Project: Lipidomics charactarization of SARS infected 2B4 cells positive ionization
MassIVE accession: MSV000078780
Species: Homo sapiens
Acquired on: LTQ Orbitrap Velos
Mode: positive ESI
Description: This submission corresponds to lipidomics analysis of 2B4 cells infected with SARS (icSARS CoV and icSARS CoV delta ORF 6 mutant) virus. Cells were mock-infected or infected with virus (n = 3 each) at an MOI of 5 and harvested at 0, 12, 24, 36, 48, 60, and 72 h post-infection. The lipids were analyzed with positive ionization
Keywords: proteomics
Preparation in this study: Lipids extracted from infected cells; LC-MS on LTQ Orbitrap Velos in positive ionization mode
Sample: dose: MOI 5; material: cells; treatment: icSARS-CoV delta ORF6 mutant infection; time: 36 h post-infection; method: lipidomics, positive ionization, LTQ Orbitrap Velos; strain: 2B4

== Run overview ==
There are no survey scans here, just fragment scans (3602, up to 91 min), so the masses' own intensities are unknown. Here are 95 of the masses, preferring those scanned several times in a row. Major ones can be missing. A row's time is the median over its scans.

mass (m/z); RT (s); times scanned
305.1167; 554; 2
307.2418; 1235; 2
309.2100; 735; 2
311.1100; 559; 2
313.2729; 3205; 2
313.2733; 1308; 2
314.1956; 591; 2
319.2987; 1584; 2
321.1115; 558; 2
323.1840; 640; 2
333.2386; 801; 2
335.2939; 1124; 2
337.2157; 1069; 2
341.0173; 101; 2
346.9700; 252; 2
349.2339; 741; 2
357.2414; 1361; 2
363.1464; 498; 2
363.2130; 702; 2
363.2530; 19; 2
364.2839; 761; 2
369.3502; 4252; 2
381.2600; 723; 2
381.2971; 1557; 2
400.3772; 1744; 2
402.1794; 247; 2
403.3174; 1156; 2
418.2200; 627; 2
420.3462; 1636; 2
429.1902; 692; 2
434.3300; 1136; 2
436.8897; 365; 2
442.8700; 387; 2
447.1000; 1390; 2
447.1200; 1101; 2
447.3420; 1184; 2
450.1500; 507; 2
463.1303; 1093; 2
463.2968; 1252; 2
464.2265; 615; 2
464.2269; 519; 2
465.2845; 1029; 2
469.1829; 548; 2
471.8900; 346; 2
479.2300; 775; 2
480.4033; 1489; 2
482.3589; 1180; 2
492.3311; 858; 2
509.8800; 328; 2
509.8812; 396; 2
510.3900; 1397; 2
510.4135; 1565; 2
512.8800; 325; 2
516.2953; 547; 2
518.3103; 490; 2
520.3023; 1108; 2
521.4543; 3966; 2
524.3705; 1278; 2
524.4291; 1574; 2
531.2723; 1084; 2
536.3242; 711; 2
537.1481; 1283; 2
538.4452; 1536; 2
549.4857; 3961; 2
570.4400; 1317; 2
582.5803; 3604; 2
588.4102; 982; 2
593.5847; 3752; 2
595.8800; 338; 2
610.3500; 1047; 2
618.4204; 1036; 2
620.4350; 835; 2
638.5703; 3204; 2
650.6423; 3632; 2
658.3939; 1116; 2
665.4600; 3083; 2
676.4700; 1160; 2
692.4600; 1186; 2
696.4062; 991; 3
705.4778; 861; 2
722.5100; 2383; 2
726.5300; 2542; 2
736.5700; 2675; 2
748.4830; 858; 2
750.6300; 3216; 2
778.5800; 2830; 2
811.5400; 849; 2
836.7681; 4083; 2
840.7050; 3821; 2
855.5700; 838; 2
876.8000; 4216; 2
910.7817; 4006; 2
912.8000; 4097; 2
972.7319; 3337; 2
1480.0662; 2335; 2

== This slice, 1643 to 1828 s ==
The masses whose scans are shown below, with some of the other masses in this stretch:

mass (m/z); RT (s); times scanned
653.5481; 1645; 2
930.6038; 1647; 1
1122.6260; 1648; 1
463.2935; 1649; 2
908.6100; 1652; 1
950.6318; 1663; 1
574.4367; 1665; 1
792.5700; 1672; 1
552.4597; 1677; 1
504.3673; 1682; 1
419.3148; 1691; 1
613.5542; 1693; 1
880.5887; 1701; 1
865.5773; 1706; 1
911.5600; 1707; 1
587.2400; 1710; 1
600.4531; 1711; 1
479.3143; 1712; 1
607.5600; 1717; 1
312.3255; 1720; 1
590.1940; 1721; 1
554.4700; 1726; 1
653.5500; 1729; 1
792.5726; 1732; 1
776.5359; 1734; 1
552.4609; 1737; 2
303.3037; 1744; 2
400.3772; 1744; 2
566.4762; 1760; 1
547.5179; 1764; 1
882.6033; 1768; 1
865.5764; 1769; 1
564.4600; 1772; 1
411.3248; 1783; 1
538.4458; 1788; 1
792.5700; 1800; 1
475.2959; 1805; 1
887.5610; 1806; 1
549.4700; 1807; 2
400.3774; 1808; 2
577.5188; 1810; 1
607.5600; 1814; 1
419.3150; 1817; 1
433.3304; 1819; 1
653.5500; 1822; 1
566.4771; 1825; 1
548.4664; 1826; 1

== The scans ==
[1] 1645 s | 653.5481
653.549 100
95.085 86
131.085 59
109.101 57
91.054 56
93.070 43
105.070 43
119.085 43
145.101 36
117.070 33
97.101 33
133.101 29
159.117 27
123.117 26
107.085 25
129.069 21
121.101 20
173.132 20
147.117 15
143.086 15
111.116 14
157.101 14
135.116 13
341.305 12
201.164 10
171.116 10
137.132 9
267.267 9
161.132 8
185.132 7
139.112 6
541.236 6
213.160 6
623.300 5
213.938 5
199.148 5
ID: Composition C43H73O4+; not identified further. (p = 0.98).
Assigned peaks:
- 653.549 C43H73O4+ precursor
- 341.305 C21H41O3+
- 267.267 C18H35O+
- 201.164 C15H21+
- 199.148 C15H19+
- 185.132 C14H17+
- 173.132 C13H17+
- 171.116 C13H15+
- 161.132 C12H17+
- 159.117 C12H15+
- 157.101 C12H13+
- 147.117 C11H15+
- 145.101 C11H13+
- 143.086 C11H11+
- 139.112 C9H15O+
- 137.132 C10H17+
- 135.116 C10H15+
- 133.101 C10H13+
- 131.085 C10H11+
- 129.069 C10H9+
- 123.117 C9H15+
- 121.101 C9H13+
- 119.085 C9H11+
- 117.070 C9H9+
- 111.116 C8H15+
- 109.101 C8H13+
- 107.085 C8H11+
- 105.070 C8H9+
- 97.101 C7H13+
- 95.085 C7H11+
- 93.070 C7H9+
- 91.054 C7H7+

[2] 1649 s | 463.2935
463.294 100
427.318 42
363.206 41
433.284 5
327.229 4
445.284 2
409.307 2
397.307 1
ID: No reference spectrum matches. No formula scored well. Neutral losses: CH2O to 433.284, HCl to 427.318.

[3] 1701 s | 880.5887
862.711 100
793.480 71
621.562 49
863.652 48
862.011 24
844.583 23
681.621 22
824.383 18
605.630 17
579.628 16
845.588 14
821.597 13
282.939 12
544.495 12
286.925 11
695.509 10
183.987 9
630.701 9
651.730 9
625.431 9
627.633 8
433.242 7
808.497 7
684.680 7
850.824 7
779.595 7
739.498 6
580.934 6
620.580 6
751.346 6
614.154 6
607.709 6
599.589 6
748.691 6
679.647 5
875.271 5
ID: Ion formula probably C45H87NO13P+.

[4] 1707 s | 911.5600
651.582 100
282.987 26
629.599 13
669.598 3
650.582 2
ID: Likely the lipid PI 38:3 (C47H85O13P, [M+Na]+). This scan alone may not settle the call. (p = 0.87)

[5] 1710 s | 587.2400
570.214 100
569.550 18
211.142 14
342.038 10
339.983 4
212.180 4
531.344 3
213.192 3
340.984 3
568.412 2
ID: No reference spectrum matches. Candidate ion formulas, none certain: C31H35ClF3N4O2+, score 0.15; C30H35F3N4O3P+, score 0.12. Neutral losses: NH3 to 570.214.

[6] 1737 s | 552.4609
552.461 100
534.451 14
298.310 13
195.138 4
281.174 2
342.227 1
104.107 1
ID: Ion formula probably C33H62NO5+. This scan alone may not settle the call. (p = 0.74).
Assigned peaks:
- 552.461 C33H62NO5+ precursor
- 534.451 C33H60NO4+ (H2O lost)
- 342.227 C18H32NO5+
- 298.310 C19H40NO+
- 281.174 C16H25O4+
- 195.138 C12H19O2+
- 104.107 C5H14NO+

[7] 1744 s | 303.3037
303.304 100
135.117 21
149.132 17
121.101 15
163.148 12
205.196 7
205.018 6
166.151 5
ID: Composition C22H39+; not identified further. (p = 0.99).
Assigned peaks:
- 303.304 C22H39+ precursor
- 163.148 C12H19+
- 149.132 C11H17+
- 135.117 C10H15+
- 121.101 C9H13+

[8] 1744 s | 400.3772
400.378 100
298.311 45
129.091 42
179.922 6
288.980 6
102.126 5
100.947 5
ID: Composition C24H50NO3+; not identified further. (p = 0.92).
Assigned peaks:
- 400.378 C24H50NO3+ precursor
- 298.311 C19H40NO+
- 129.091 C7H13O2+

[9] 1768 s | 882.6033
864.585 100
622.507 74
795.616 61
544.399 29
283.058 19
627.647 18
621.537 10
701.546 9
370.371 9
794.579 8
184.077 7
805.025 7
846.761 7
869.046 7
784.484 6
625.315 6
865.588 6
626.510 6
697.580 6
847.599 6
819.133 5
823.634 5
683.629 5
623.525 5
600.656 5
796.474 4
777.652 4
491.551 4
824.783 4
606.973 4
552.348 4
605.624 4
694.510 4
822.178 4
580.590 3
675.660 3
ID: Ion formula probably C45H89NO13P+. This ion alone may not settle the call.

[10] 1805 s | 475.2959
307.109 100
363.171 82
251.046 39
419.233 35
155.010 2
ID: Ion C28H44O4P+, likely [M+H]+ of C28H43O4P; structure open. (p = 0.99). Likely class: Organic phosphoric acids and derivatives.
Chance of each structure for C28H43O4P [M+H]+:
- bis(2,4-ditert-butylphenyl) hydrogen phosphate, CC(C)(C)c1ccc(OP(=O)(O)Oc2ccc(C(C)(C)C)cc2C(C)(C)C)c(C(C)(C)C)c1 (36%)
- other (64%)
Assigned peaks:
- 419.233 C24H36O4P+ (C4H8 lost)
- 363.171 C20H28O4P+
- 307.109 C16H20O4P+
- 251.046 C12H12O4P+

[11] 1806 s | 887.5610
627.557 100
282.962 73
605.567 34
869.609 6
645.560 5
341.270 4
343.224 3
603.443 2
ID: Likely the lipid PI 38:4 (C47H83O13P, [M+H]+). This scan alone may not settle the call. (p = 0.70).
Assigned peaks:
- 627.557 C38H75O6+
- 605.567 C43H73O+

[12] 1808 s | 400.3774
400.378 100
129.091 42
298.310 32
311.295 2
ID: Ion formula probably C24H50NO3+. (p = 0.74).
Assigned peaks:
- 400.378 C24H50NO3+ precursor
- 311.295 C20H39O2+ (C4H11NO lost)
- 298.310 C19H40NO+
- 129.091 C7H13O2+

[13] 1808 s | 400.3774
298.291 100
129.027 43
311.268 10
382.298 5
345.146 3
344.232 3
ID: Ion formula probably C24H50NO3+. Much of the strong signal is not assigned to this ion.

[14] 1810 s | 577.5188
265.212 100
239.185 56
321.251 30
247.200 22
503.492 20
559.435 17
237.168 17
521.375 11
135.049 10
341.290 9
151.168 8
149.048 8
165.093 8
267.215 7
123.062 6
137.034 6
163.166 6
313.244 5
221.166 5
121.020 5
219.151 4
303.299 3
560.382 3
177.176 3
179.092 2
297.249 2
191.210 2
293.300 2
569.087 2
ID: Ion formula probably C37H69O4+. This scan alone may not settle the call.

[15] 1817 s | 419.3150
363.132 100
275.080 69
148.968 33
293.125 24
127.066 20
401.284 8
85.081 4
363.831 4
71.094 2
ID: Composition C26H43O4+; not identified further. This scan alone may not settle the call. Much of the strong signal is not assigned to this ion.

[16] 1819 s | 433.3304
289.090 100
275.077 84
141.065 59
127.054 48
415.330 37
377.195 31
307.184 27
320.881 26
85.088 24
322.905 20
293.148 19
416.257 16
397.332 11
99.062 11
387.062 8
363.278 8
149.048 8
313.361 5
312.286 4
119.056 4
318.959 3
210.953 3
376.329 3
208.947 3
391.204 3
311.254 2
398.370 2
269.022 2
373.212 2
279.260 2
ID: Ion formula probably C27H45O4+. This scan alone may not settle the call. Much of the strong signal is not assigned to this ion.

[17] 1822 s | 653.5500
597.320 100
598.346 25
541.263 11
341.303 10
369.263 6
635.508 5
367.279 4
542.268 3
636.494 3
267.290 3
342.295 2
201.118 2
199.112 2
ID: Ion formula probably C41H74NaO4+. This ion alone may not settle the call. Much of the strong signal is not assigned to this ion.

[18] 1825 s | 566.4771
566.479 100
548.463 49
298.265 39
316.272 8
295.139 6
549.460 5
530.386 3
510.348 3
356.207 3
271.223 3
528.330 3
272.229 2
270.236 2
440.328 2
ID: Ion formula probably C34H64NO5+. This scan alone may not settle the call.

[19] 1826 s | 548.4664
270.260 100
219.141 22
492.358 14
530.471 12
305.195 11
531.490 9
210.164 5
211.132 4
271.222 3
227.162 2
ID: Ion formula probably C34H62NO4+. This scan alone may not settle the call. Much of the strong signal is not assigned to this ion.

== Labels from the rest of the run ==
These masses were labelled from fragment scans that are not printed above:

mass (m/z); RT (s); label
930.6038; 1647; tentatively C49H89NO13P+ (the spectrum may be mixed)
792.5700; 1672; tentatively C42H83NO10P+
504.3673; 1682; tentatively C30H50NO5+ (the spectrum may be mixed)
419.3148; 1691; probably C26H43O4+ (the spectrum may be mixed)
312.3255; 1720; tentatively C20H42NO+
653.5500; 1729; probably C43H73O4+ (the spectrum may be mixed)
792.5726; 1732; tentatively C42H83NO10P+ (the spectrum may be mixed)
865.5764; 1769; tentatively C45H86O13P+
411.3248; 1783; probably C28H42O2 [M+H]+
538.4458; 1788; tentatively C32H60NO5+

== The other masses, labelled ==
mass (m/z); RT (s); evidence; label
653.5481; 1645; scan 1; C43H73O4+
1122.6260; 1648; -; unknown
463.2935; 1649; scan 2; unknown
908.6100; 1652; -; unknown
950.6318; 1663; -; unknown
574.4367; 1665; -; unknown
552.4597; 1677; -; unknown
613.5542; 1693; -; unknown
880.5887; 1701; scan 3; tentatively C45H87NO13P+
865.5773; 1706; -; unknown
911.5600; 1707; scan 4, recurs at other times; likely PI 38:3, C47H85O13P [M+Na]+ (perhaps background, or a peak's tail)
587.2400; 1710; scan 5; unknown
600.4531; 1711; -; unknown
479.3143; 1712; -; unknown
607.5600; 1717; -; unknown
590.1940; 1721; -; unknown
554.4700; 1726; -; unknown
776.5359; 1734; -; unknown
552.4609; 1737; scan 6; tentatively C33H62NO5+
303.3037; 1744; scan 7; C22H39+
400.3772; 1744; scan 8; C24H50NO3+
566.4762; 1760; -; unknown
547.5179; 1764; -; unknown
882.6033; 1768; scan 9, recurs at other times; tentatively C45H89NO13P+ (perhaps background, or a peak's tail)
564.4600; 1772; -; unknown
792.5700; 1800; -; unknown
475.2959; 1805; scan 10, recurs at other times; probably C28H43O4P [M+H]+ (perhaps background, or a peak's tail)
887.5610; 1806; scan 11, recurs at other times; likely PI 38:4, C47H83O13P [M+H]+ (perhaps background, or a peak's tail)
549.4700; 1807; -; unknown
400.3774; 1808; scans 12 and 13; tentatively C24H50NO3+
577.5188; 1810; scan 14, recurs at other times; tentatively C37H69O4+ (perhaps background, or a peak's tail)
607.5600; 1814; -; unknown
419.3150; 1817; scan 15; probably C26H43O4+ (the spectrum may be mixed)
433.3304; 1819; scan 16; tentatively C27H45O4+ (the spectrum may be mixed)
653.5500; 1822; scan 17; tentatively C41H74NaO4+ (the spectrum may be mixed)
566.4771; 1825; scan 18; tentatively C34H64NO5+
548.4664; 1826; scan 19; tentatively C34H62NO4+ (the spectrum may be mixed)